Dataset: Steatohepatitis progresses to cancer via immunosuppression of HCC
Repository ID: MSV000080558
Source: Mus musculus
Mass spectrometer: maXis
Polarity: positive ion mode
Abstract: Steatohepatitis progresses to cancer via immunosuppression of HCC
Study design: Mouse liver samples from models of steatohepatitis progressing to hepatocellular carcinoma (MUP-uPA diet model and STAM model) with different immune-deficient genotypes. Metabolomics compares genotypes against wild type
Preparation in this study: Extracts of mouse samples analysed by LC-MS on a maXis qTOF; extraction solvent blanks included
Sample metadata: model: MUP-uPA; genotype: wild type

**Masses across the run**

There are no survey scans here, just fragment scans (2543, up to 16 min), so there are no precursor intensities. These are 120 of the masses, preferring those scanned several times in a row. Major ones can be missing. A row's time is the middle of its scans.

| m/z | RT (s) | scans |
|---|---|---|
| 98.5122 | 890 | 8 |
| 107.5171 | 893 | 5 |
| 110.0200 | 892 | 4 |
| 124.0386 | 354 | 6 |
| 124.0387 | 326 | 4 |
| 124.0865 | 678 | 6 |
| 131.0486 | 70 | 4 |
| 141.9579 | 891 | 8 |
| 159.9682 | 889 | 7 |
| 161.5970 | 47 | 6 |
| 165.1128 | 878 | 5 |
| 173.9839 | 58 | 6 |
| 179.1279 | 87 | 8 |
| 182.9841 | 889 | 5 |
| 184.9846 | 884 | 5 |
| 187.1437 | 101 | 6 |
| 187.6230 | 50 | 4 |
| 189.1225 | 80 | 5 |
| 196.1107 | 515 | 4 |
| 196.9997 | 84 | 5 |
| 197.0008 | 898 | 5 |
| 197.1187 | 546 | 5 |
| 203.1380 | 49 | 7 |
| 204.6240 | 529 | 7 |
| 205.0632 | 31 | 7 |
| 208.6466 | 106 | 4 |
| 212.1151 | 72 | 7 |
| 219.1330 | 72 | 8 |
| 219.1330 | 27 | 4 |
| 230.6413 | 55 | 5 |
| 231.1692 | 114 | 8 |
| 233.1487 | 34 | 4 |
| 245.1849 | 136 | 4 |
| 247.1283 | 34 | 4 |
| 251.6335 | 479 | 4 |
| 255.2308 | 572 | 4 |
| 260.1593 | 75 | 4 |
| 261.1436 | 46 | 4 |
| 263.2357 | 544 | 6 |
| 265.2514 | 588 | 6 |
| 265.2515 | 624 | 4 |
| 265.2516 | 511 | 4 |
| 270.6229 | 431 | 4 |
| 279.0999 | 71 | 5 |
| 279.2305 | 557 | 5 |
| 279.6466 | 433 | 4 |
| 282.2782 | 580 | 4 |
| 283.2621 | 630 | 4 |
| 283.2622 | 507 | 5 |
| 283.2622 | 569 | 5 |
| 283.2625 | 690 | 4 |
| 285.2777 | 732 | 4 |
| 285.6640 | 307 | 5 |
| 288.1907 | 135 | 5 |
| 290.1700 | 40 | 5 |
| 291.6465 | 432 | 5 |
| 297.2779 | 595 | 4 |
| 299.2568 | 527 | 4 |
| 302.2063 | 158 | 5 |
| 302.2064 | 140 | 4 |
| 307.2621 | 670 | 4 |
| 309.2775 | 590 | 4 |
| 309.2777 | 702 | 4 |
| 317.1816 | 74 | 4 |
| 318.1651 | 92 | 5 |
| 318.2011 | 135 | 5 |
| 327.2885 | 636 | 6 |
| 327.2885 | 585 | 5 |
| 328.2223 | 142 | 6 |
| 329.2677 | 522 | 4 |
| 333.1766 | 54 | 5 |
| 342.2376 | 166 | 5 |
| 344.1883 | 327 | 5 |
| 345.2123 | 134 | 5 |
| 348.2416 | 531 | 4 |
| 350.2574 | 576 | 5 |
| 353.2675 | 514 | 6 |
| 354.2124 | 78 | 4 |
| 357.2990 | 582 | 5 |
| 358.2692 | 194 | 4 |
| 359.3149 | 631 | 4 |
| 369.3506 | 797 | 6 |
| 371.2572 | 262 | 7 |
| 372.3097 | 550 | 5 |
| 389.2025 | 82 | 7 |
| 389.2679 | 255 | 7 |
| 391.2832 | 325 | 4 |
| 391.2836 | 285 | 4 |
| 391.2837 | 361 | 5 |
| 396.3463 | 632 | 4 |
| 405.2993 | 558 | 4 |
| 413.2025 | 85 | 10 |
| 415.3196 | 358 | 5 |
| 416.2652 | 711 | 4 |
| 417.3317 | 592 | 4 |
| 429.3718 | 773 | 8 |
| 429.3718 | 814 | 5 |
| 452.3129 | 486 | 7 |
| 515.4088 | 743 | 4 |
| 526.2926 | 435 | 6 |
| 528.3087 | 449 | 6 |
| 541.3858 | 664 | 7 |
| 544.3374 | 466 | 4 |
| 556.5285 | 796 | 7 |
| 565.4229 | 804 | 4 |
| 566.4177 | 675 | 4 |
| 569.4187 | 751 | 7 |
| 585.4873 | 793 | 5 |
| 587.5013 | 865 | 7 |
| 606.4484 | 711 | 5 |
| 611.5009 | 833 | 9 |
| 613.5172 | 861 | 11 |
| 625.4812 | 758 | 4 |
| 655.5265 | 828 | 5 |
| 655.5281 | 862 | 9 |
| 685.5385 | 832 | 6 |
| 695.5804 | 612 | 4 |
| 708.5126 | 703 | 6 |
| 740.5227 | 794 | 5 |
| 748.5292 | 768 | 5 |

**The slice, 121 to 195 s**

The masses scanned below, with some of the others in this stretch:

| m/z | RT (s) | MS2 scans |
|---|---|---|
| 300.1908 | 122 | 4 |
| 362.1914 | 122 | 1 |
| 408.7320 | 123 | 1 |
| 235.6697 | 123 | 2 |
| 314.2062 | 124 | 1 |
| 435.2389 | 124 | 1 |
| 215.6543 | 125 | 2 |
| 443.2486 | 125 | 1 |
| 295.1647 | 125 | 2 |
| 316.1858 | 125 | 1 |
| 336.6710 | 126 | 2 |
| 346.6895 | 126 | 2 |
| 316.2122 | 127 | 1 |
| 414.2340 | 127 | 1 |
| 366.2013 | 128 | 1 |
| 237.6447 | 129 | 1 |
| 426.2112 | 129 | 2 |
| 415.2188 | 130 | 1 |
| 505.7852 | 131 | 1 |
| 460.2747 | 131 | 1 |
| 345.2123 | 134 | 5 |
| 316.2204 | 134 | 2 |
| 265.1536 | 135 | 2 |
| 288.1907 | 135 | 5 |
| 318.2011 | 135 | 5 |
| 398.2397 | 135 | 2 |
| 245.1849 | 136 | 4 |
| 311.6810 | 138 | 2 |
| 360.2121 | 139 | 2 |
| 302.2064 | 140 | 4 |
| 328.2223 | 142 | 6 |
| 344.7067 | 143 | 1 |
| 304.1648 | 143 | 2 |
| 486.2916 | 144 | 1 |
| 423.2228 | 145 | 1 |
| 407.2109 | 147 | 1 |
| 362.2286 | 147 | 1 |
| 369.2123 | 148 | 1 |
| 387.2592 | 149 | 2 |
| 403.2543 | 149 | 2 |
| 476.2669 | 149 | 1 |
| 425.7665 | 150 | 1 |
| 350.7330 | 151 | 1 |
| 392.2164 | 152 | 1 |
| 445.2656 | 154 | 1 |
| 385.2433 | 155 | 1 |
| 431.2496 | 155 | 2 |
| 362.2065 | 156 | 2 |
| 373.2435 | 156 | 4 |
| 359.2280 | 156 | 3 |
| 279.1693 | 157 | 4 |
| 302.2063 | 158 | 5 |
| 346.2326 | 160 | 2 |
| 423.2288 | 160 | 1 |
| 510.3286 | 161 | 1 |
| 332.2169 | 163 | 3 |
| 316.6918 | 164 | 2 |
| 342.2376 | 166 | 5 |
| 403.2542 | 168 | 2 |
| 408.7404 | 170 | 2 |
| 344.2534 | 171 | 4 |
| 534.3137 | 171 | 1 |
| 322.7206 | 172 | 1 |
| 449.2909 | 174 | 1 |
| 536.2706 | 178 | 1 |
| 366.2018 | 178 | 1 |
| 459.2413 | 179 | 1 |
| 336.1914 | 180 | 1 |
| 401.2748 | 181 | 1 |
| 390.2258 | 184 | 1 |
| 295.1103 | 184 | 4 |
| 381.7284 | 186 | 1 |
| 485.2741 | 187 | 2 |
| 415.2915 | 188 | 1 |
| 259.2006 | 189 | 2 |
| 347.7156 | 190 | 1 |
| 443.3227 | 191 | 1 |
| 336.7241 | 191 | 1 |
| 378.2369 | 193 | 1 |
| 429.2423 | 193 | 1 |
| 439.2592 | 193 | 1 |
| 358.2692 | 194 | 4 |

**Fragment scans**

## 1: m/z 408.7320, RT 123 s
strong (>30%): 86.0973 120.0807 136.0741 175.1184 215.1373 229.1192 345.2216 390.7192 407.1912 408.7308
Mass differences fit H2O to 390.7192. Small ions: 120.0807 C8H10N+, 86.0973 C5H12N+. No formula scored well. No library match.

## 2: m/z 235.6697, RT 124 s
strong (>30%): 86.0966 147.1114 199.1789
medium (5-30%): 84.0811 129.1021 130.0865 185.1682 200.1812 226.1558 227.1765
No formula scored well. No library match.

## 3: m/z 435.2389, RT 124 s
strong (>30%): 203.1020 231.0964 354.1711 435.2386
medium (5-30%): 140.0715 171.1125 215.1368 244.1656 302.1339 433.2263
Small ions: 140.0715 C7H10NO2+. No formula scored well. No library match.

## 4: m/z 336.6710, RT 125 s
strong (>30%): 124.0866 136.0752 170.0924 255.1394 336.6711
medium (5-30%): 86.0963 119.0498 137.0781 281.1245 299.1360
Small ions: 86.0963 C5H12N+. No formula scored well. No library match.

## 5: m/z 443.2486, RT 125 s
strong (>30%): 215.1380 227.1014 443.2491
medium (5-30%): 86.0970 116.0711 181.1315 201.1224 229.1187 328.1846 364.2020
Likely formula C20H34N4O7 ([M+H]+, ion C20H35N4O7+). This scan alone may not settle the call. Confidence 0.76.
Annotated peaks:
  86.0970 = C5H12N+
  116.0711 = C5H10NO2+
  181.1315 = C10H17N2O+
  201.1224 = C9H17N2O3+
  215.1380 = C10H19N2O3+
  227.1014 = C10H15N2O4+
  229.1187 = C10H17N2O4+
  328.1846 = C15H26N3O5+
  443.2491 = C20H35N4O7+ (precursor)

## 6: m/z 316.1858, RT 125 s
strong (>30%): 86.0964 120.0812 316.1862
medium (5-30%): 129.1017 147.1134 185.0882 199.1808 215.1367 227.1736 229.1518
Best ion formula, uncertain: C14H26N3O5+. Confidence 0.80.
Annotated peaks:
  86.0964 = C5H12N+
  120.0812 = C8H10N+
  129.1017 = C6H13N2O+
  147.1134 = C6H15N2O2+
  199.1808 = C11H23N2O+
  215.1367 = C10H19N2O3+
  227.1736 = C12H23N2O2+
  229.1518 = C11H21N2O3+
  316.1862 = C14H26N3O5+ (precursor)

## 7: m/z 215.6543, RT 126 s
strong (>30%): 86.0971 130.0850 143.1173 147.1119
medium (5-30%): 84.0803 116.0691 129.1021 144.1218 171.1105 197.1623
No formula scored well. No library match.

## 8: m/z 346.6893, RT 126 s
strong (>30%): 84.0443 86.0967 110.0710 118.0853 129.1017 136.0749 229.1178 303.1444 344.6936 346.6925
Small ions: 118.0853 C5H12NO2+, 86.0967 C5H12N+, 84.0443 C4H6NO+. No formula scored well. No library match.

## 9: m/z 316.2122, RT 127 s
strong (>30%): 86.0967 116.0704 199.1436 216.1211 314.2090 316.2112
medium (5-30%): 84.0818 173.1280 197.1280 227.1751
Best ion formula, uncertain: C16H30NO5+. This scan alone may not settle the call.

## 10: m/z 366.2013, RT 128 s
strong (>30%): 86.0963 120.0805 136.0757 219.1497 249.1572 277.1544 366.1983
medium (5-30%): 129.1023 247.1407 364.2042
Likely formula C18H27N3O5 ([M+H]+, ion C18H28N3O5+). Confidence 0.94.
Annotated peaks:
  86.0963 = C5H12N+
  120.0805 = C8H10N+
  129.1023 = C6H13N2O+
  136.0757 = C8H10NO+
  219.1497 = C13H19N2O+
  249.1572 = C14H21N2O2+
  277.1544 = C15H21N2O3+
  366.1983 = C18H28N3O5+ (precursor)
Possible structures for C18H27N3O5 [M+H]+ (probability):
  Leu-Tyr-Ala, CC(C)CC(N)C(=O)NC(Cc1ccc(O)cc1)C(=O)NC(C)C(=O)O (6%)
  Tyr-Leu-Ala, CC(C)CC(NC(=O)C(N)Cc1ccc(O)cc1)C(=O)NC(C)C(=O)O (5%)
  Tyr-Ile-Ala, CCC(C)C(NC(=O)C(N)Cc1ccc(O)cc1)C(=O)NC(C)C(=O)O (4%)
  Ile-Tyr-Ala, CCC(C)C(N)C(=O)NC(Cc1ccc(O)cc1)C(=O)NC(C)C(=O)O (4%)
  something else (81%)

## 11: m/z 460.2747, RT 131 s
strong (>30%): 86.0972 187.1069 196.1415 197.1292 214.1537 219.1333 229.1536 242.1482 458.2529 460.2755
Likely formula C20H37N5O7 ([M+H]+, ion C20H38N5O7+). Confidence 0.96.
Annotated peaks:
  86.0972 = C5H12N+
  187.1069 = C8H15N2O3+
  197.1292 = C10H17N2O2+
  214.1537 = C10H20N3O2+
  219.1333 = C9H19N2O4+
  229.1536 = C11H21N2O3+
  242.1482 = C11H20N3O3+
  460.2755 = C20H38N5O7+ (precursor)

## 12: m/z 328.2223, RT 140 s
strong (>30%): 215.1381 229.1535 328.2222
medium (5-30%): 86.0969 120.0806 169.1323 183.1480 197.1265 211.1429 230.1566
Likely formula C16H29N3O4 ([M+H]+, ion C16H30N3O4+). Confidence 0.98.
Annotated peaks:
  86.0969 = C5H12N+
  120.0806 = C8H10N+
  169.1323 = C9H17N2O+
  183.1480 = C10H19N2O+
  197.1265 = C10H17N2O2+
  211.1429 = C11H19N2O2+
  215.1381 = C10H19N2O3+
  229.1535 = C11H21N2O3+
  328.2222 = C16H30N3O4+ (precursor)
Possible structures for C16H29N3O4 [M+H]+ (probability):
  CCC(C)C(NC(=O)C1CCCN1C(=O)C(N)C(C)C)C(=O)O (24%)
  Diprotin B, CC(C)CC(NC(=O)C1CCCN1C(=O)C(N)C(C)C)C(=O)O (17%)
  Ile-Pro-Val, CCC(C)C(N)C(=O)N1CCCC1C(=O)NC(C(=O)O)C(C)C (7%)
  something else (52%)

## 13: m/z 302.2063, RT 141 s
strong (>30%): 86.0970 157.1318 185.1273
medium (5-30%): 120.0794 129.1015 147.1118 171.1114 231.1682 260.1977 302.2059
Likely formula C14H27N3O4 ([M+H]+, ion C14H28N3O4+). Confidence 0.90.
Annotated peaks:
  86.0970 = C5H12N+
  120.0794 = C8H10N+
  129.1015 = C6H13N2O+
  147.1118 = C6H15N2O2+
  157.1318 = C8H17N2O+
  171.1114 = C8H15N2O2+
  185.1273 = C9H17N2O2+
  231.1682 = C11H23N2O3+
  302.2059 = C14H28N3O4+ (precursor)
Possible structures for C14H27N3O4 [M+H]+ (probability):
  Ala-Ile-Val, CCC(C)C(NC(=O)C(C)N)C(=O)NC(C(=O)O)C(C)C (6%)
  Ala-Leu-Val, CC(C)CC(NC(=O)C(C)N)C(=O)NC(C(=O)O)C(C)C (4%)
  something else (90%)

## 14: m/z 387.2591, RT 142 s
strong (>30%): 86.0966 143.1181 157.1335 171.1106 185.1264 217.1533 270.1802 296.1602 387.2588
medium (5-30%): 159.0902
Likely formula C18H34N4O5 ([M+H]+, ion C18H35N4O5+). Confidence 0.94.
Annotated peaks:
  86.0966 = C5H12N+
  143.1181 = C7H15N2O+
  157.1335 = C8H17N2O+
  159.0902 = C10H11N2+
  171.1106 = C8H15N2O2+
  185.1264 = C9H17N2O2+
  217.1533 = C10H21N2O3+
  270.1802 = C13H24N3O3+
  387.2588 = C18H35N4O5+ (precursor)

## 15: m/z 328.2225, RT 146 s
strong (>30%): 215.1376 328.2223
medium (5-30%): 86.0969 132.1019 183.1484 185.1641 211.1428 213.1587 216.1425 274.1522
Tentatively Ile-Pro-Val, CCC(C)C(N)C(=O)N1CCCC1C(=O)NC(C(=O)O)C(C)C or a related isomer (C16H29N3O4, [M+H]+). Confidence 0.51.
Annotated peaks:
  86.0969 = C5H12N+
  132.1019 = C6H14NO2+
  183.1484 = C10H19N2O+
  185.1641 = C10H21N2O+
  211.1428 = C11H19N2O2+
  213.1587 = C11H21N2O2+
  215.1376 = C10H19N2O3+
  328.2223 = C16H30N3O4+ (precursor)
Possible structures for C16H29N3O4 [M+H]+ (probability):
  Ile-Pro-Val, CCC(C)C(N)C(=O)N1CCCC1C(=O)NC(C(=O)O)C(C)C (14%)
  Leu-Pro-Val, CC(C)CC(N)C(=O)N1CCCC1C(=O)NC(C(=O)O)C(C)C (6%)
  Leu-Val-Pro, CC(C)CC(N)C(=O)NC(C(=O)N1CCCC1C(=O)O)C(C)C (3%)
  something else (77%)

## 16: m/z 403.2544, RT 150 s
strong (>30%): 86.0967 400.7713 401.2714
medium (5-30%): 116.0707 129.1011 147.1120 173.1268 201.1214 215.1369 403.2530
Best ion formula, uncertain: C18H35N4O6+. This scan alone may not settle the call.

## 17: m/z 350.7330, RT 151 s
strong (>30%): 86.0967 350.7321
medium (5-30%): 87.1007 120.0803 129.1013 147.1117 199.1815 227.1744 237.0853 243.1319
Small ions: 120.0803 C8H10N+, 86.0967 C5H12N+. No formula scored well. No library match.

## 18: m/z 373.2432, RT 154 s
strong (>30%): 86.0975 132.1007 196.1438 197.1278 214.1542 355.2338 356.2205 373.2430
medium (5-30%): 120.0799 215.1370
Likely formula C17H32N4O5 ([M+H]+, ion C17H33N4O5+). Confidence 0.97.
Annotated peaks:
  86.0975 = C5H12N+
  120.0799 = C8H10N+
  132.1007 = C6H14NO2+
  196.1438 = C10H18N3O+
  197.1278 = C10H17N2O2+
  214.1542 = C10H20N3O2+
  215.1370 = C10H19N2O3+
  355.2338 = C17H31N4O4+
  373.2430 = C17H33N4O5+ (precursor)
Possible structures for C17H32N4O5 [M+H]+ (probability):
  Gln-Leu-Leu, CC(C)CC(NC(=O)C(CC(C)C)NC(=O)C(N)CCC(N)=O)C(=O)O (6%)
  Gln-Ile-Leu, CCC(C)C(NC(=O)C(N)CCC(N)=O)C(=O)NC(CC(C)C)C(=O)O (4%)
  Gln-Leu-Ile, CCC(C)C(NC(=O)C(CC(C)C)NC(=O)C(N)CCC(N)=O)C(=O)O (3%)
  something else (87%)

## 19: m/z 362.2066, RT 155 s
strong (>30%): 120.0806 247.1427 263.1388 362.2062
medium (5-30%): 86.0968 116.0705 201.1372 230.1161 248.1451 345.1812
Tentatively Val-Phe-Pro, CC(C)C(N)C(=O)NC(Cc1ccccc1)C(=O)N1CCCC1C(=O)O or a related isomer (C19H27N3O4, [M+H]+). Confidence 0.52. Class: Carboxylic acids and derivatives.
Annotated peaks:
  86.0968 = C5H12N+
  116.0705 = C5H10NO2+
  120.0806 = C8H10N+
  201.1372 = C13H17N2+
  230.1161 = C14H16NO2+
  247.1427 = C14H19N2O2+
  263.1388 = C14H19N2O3+
  345.1812 = C19H25N2O4+
  362.2062 = C19H28N3O4+ (precursor)

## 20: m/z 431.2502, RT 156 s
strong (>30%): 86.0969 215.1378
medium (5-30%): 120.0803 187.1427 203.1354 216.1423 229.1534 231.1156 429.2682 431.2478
Best ion formula, uncertain: C19H35N4O7+. Confidence 0.77.
Annotated peaks:
  86.0969 = C5H12N+
  120.0803 = C8H10N+
  187.1427 = C9H19N2O2+
  215.1378 = C10H19N2O3+
  229.1534 = C11H21N2O3+
  431.2478 = C19H35N4O7+ (precursor)

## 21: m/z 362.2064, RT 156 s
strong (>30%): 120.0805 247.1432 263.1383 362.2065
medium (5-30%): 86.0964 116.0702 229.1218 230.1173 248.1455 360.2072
Likely formula C19H27N3O4 ([M+H]+, ion C19H28N3O4+). Confidence 0.96. Class: Carboxylic acids and derivatives.
Annotated peaks:
  86.0964 = C5H12N+
  116.0702 = C5H10NO2+
  120.0805 = C8H10N+
  229.1218 = C15H17O2+
  230.1173 = C14H16NO2+
  247.1432 = C14H19N2O2+
  263.1383 = C14H19N2O3+
  362.2065 = C19H28N3O4+ (precursor)

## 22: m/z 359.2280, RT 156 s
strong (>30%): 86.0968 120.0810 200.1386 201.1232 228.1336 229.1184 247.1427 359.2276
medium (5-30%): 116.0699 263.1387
Tentatively Asn-Leu-Ile, CCC(C)C(NC(=O)C(CC(C)C)NC(=O)C(N)CC(N)=O)C(=O)O or a related isomer (C16H30N4O5, [M+H]+). Confidence 0.50. Class: Polypeptides.
Annotated peaks:
  86.0968 = C5H12N+
  116.0699 = C5H10NO2+
  120.0810 = C8H10N+
  200.1386 = C9H18N3O2+
  201.1232 = C9H17N2O3+
  228.1336 = C10H18N3O3+
  229.1184 = C10H17N2O4+
  247.1427 = C14H19N2O2+
  263.1387 = C14H19N2O3+
  359.2276 = C16H31N4O5+ (precursor)

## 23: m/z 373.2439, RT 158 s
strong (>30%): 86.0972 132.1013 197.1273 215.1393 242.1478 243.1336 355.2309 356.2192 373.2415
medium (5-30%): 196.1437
Likely formula C17H32N4O5 ([M+H]+, ion C17H33N4O5+). Confidence 0.99.
Annotated peaks:
  86.0972 = C5H12N+
  132.1013 = C6H14NO2+
  196.1437 = C10H18N3O+
  197.1273 = C10H17N2O2+
  215.1393 = C10H19N2O3+
  242.1478 = C11H20N3O3+
  243.1336 = C11H19N2O4+
  355.2309 = C17H31N4O4+
  356.2192 = C17H30N3O5+
  373.2415 = C17H33N4O5+ (precursor)
Possible structures for C17H32N4O5 [M+H]+ (probability):
  Gln-Leu-Leu, CC(C)CC(NC(=O)C(CC(C)C)NC(=O)C(N)CCC(N)=O)C(=O)O (6%)
  Gln-Ile-Leu, CCC(C)C(NC(=O)C(N)CCC(N)=O)C(=O)NC(CC(C)C)C(=O)O (4%)
  Gln-Leu-Ile, CCC(C)C(NC(=O)C(CC(C)C)NC(=O)C(N)CCC(N)=O)C(=O)O (3%)
  something else (87%)

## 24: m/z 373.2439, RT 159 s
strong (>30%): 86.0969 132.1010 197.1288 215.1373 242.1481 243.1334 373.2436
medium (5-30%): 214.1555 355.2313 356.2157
Tentatively Gln-Leu-Ile, CCC(C)C(NC(=O)C(CC(C)C)NC(=O)C(N)CCC(N)=O)C(=O)O or a related isomer (C17H32N4O5, [M+H]+). Confidence 0.51.
Annotated peaks:
  86.0969 = C5H12N+
  132.1010 = C6H14NO2+
  197.1288 = C10H17N2O2+
  215.1373 = C10H19N2O3+
  242.1481 = C11H20N3O3+
  243.1334 = C11H19N2O4+
  355.2313 = C17H31N4O4+
  356.2157 = C17H30N3O5+
  373.2436 = C17H33N4O5+ (precursor)

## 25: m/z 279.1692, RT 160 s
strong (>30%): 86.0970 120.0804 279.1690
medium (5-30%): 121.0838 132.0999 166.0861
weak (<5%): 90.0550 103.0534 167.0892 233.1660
Tentatively H-Phe-Leu-OH, CC(C)CC(NC(=O)C(N)Cc1ccccc1)C(=O)O or a related isomer (C15H22N2O3, [M+H]+). Confidence 0.54. Class: Carboxylic acids and derivatives.
Annotated peaks:
  86.0970 = C5H12N+
  120.0804 = C8H10N+
  166.0861 = C9H12NO2+
  279.1690 = C15H23N2O3+ (precursor)

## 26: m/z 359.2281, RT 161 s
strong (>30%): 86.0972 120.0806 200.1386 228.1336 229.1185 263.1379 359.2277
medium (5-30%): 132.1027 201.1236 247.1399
Likely formula C16H30N4O5 ([M+H]+, ion C16H31N4O5+). Confidence 0.89.
Annotated peaks:
  86.0972 = C5H12N+
  120.0806 = C8H10N+
  132.1027 = C6H14NO2+
  200.1386 = C9H18N3O2+
  201.1236 = C9H17N2O3+
  228.1336 = C10H18N3O3+
  229.1185 = C10H17N2O4+
  247.1399 = C9H19N4O4+
  263.1379 = C14H19N2O3+
  359.2277 = C16H31N4O5+ (precursor)

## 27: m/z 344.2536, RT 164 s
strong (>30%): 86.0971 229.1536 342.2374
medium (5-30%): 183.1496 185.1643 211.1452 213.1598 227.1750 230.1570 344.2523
Likely formula C17H33N3O4 ([M+H]+, ion C17H34N3O4+). Confidence 0.98.
Annotated peaks:
  86.0971 = C5H12N+
  183.1496 = C10H19N2O+
  185.1643 = C10H21N2O+
  213.1598 = C11H21N2O2+
  227.1750 = C12H23N2O2+
  229.1536 = C11H21N2O3+
  344.2523 = C17H34N3O4+ (precursor)

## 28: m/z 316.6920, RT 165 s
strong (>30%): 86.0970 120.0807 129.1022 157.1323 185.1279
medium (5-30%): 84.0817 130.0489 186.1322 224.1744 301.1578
Small ions: 86.0970 C5H12N+, 84.0817 C5H10N+. No formula scored well. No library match.

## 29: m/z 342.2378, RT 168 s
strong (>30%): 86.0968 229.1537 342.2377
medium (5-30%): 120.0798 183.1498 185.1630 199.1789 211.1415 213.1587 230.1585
Tentatively diprotin A, CCC(C)C(N)C(=O)N1CCCC1C(=O)NC(C(=O)O)C(C)CC or a related isomer (C17H31N3O4, [M+H]+). Confidence 0.61. Class: Carboxylic acids and derivatives.
Annotated peaks:
  86.0968 = C5H12N+
  120.0798 = C8H10N+
  183.1498 = C10H19N2O+
  185.1630 = C10H21N2O+
  199.1789 = C11H23N2O+
  211.1415 = C11H19N2O2+
  213.1587 = C11H21N2O2+
  229.1537 = C11H21N2O3+
  342.2377 = C17H32N3O4+ (precursor)
Possible structures for C17H31N3O4 [M+H]+ (probability):
  diprotin A, CCC(C)C(N)C(=O)N1CCCC1C(=O)NC(C(=O)O)C(C)CC (16%)
  something else (84%)

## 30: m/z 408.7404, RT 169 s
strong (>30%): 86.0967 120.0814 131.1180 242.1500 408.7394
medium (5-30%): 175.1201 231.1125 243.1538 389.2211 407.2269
Small ions: 120.0814 C8H10N+, 86.0967 C5H12N+. No formula scored well. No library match.

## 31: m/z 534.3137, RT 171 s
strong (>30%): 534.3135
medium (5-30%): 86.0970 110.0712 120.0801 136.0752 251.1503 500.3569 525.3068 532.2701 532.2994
Small ions: 120.0801 C8H10N+, 86.0970 C5H12N+. No formula scored well. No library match.

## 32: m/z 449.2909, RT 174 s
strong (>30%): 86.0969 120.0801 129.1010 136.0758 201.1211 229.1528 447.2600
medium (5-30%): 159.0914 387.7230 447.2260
Small ions: 120.0801 C8H10N+, 86.0969 C5H12N+. No formula scored well. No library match.

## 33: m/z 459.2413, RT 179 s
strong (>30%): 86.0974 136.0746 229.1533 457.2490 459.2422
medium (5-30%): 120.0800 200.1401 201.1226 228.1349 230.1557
Small ions: 86.0974 C5H12N+. No formula scored well. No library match.

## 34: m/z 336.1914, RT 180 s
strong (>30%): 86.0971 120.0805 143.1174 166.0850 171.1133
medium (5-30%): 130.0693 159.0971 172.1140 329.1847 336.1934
Likely formula C17H25N3O4 ([M+H]+, ion C17H26N3O4+). Confidence 0.94.
Annotated peaks:
  86.0971 = C5H12N+
  120.0805 = C8H10N+
  143.1174 = C7H15N2O+
  166.0850 = C9H12NO2+
  171.1133 = C8H15N2O2+
  336.1934 = C17H26N3O4+ (precursor)
Possible structures for C17H25N3O4 [M+H]+ (probability):
  Gly-Leu-Phe, CC(C)CC(NC(=O)CN)C(=O)NC(Cc1ccccc1)C(=O)O (30%)
  Gly-Ile-Phe, CCC(C)C(NC(=O)CN)C(=O)NC(Cc1ccccc1)C(=O)O (7%)
  something else (63%)

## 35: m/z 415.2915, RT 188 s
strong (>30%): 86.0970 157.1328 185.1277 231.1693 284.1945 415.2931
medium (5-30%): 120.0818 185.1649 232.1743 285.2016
Likely formula C20H38N4O5 ([M+H]+, ion C20H39N4O5+). Confidence 0.96. Class: Polypeptides.
Annotated peaks:
  86.0970 = C5H12N+
  157.1328 = C8H17N2O+
  185.1277 = C9H17N2O2+
  185.1649 = C10H21N2O+
  231.1693 = C11H23N2O3+
  284.1945 = C14H26N3O3+
  415.2931 = C20H39N4O5+ (precursor)

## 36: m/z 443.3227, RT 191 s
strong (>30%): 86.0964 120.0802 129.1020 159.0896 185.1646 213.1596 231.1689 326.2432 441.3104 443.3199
Likely formula C22H42N4O5 ([M+H]+, ion C22H43N4O5+). Confidence 0.94.
Annotated peaks:
  86.0964 = C5H12N+
  120.0802 = C8H10N+
  129.1020 = C6H13N2O+
  159.0896 = C10H11N2+
  185.1646 = C10H21N2O+
  213.1596 = C11H21N2O2+
  231.1689 = C11H23N2O3+
  326.2432 = C17H32N3O3+
  443.3199 = C22H43N4O5+ (precursor)

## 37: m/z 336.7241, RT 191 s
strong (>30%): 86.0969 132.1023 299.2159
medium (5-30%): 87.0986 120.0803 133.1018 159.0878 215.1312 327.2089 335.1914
Small ions: 133.1018 C10H13+, 132.1023 C6H14NO2+, 120.0803 C8H10N+, 86.0969 C5H12N+. No formula scored well. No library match.

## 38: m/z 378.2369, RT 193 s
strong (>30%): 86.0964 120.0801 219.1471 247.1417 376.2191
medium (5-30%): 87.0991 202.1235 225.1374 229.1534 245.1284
Likely formula C20H31N3O4 ([M+H]+, ion C20H32N3O4+). Confidence 0.99.
Annotated peaks:
  86.0964 = C5H12N+
  120.0801 = C8H10N+
  202.1235 = C13H16NO+
  219.1471 = C13H19N2O+
  229.1534 = C11H21N2O3+
  245.1284 = C14H17N2O2+
  247.1417 = C14H19N2O2+
Possible structures for C20H31N3O4 [M+H]+ (probability):
  Phe-Val-Ile, CCC(C)C(NC(=O)C(NC(=O)C(N)Cc1ccccc1)C(C)C)C(=O)O (24%)
  Phe-Val-Leu, CC(C)CC(NC(=O)C(NC(=O)C(N)Cc1ccccc1)C(C)C)C(=O)O (6%)
  Val-Phe-Ile, CCC(C)C(NC(=O)C(Cc1ccccc1)NC(=O)C(N)C(C)C)C(=O)O (3%)
  something else (67%)

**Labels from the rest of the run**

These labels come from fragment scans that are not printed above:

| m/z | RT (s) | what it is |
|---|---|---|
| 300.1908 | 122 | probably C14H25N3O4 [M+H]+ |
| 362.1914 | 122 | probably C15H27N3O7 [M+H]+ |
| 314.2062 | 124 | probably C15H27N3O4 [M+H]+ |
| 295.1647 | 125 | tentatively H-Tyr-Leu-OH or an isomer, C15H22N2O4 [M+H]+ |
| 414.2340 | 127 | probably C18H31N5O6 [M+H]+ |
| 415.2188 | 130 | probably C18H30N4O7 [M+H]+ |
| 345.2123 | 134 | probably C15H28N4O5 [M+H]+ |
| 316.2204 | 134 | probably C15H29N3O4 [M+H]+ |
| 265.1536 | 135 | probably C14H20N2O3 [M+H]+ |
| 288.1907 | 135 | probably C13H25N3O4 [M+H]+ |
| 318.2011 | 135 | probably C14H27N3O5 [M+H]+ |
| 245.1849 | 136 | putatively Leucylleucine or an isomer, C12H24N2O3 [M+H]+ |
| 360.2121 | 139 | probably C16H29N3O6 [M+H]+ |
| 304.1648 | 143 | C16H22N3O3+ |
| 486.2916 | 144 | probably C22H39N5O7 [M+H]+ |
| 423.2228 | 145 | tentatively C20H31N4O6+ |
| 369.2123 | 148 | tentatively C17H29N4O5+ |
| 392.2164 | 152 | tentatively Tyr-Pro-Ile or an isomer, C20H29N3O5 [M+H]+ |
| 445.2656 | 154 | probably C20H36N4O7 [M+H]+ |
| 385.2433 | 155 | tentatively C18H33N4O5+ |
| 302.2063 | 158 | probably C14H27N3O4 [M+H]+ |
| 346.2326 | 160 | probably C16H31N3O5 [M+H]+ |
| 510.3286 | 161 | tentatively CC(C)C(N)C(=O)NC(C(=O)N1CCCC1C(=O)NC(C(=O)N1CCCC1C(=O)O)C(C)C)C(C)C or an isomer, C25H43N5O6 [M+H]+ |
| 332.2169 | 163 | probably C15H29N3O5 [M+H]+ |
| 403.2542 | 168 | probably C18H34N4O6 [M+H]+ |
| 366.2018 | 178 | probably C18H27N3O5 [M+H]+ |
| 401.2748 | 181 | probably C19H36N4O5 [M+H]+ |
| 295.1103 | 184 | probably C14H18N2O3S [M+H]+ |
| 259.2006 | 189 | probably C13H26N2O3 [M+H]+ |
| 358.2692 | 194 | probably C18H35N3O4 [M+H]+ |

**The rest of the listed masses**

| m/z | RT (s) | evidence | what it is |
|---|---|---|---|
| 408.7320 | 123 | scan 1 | unassigned |
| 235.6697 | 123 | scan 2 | unassigned |
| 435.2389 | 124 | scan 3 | unassigned |
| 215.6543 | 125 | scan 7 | unassigned |
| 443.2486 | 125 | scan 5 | probably C20H34N4O7 [M+H]+ |
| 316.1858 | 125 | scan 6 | tentatively C14H26N3O5+ |
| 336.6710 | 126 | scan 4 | unassigned |
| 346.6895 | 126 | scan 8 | unassigned |
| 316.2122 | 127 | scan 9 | tentatively C16H30NO5+ |
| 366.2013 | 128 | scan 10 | probably C18H27N3O5 [M+H]+ |
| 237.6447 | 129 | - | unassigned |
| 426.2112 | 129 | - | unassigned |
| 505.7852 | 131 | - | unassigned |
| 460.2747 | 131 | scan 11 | probably C20H37N5O7 [M+H]+ |
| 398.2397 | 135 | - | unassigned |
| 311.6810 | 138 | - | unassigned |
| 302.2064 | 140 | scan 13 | probably C14H27N3O4 [M+H]+ |
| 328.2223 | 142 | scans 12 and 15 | tentatively Ile-Pro-Val or an isomer, C16H29N3O4 [M+H]+ |
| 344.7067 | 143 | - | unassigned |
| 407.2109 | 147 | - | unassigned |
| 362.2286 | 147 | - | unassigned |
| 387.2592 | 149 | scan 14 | probably C18H34N4O5 [M+H]+ |
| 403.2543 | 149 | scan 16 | tentatively C18H35N4O6+ |
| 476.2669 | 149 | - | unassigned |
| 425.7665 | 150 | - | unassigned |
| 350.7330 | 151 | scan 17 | unassigned |
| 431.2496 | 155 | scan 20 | tentatively C19H35N4O7+ |
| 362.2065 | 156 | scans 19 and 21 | tentatively Val-Phe-Pro or an isomer, C19H27N3O4 [M+H]+ |
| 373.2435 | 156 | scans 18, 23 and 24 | tentatively Gln-Leu-Ile or an isomer, C17H32N4O5 [M+H]+ |
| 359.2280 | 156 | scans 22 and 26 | tentatively Asn-Leu-Ile or an isomer, C16H30N4O5 [M+H]+ |
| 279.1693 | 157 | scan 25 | tentatively H-Phe-Leu-OH or an isomer, C15H22N2O3 [M+H]+ |
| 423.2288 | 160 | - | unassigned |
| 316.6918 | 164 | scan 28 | unassigned |
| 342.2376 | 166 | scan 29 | tentatively diprotin A or an isomer, C17H31N3O4 [M+H]+ |
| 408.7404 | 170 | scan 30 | unassigned |
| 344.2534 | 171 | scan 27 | probably C17H33N3O4 [M+H]+ |
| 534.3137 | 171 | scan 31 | unassigned |
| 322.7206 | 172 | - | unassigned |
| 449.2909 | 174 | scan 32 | unassigned |
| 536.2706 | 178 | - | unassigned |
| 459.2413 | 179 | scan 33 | unassigned |
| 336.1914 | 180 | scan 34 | probably C17H25N3O4 [M+H]+ |
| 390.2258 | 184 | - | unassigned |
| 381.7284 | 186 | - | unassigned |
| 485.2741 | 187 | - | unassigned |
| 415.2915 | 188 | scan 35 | probably C20H38N4O5 [M+H]+ |
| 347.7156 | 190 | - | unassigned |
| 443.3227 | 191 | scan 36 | probably C22H42N4O5 [M+H]+ |
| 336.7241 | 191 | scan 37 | unassigned |
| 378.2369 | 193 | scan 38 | probably C20H31N3O4 [M+H]+ |
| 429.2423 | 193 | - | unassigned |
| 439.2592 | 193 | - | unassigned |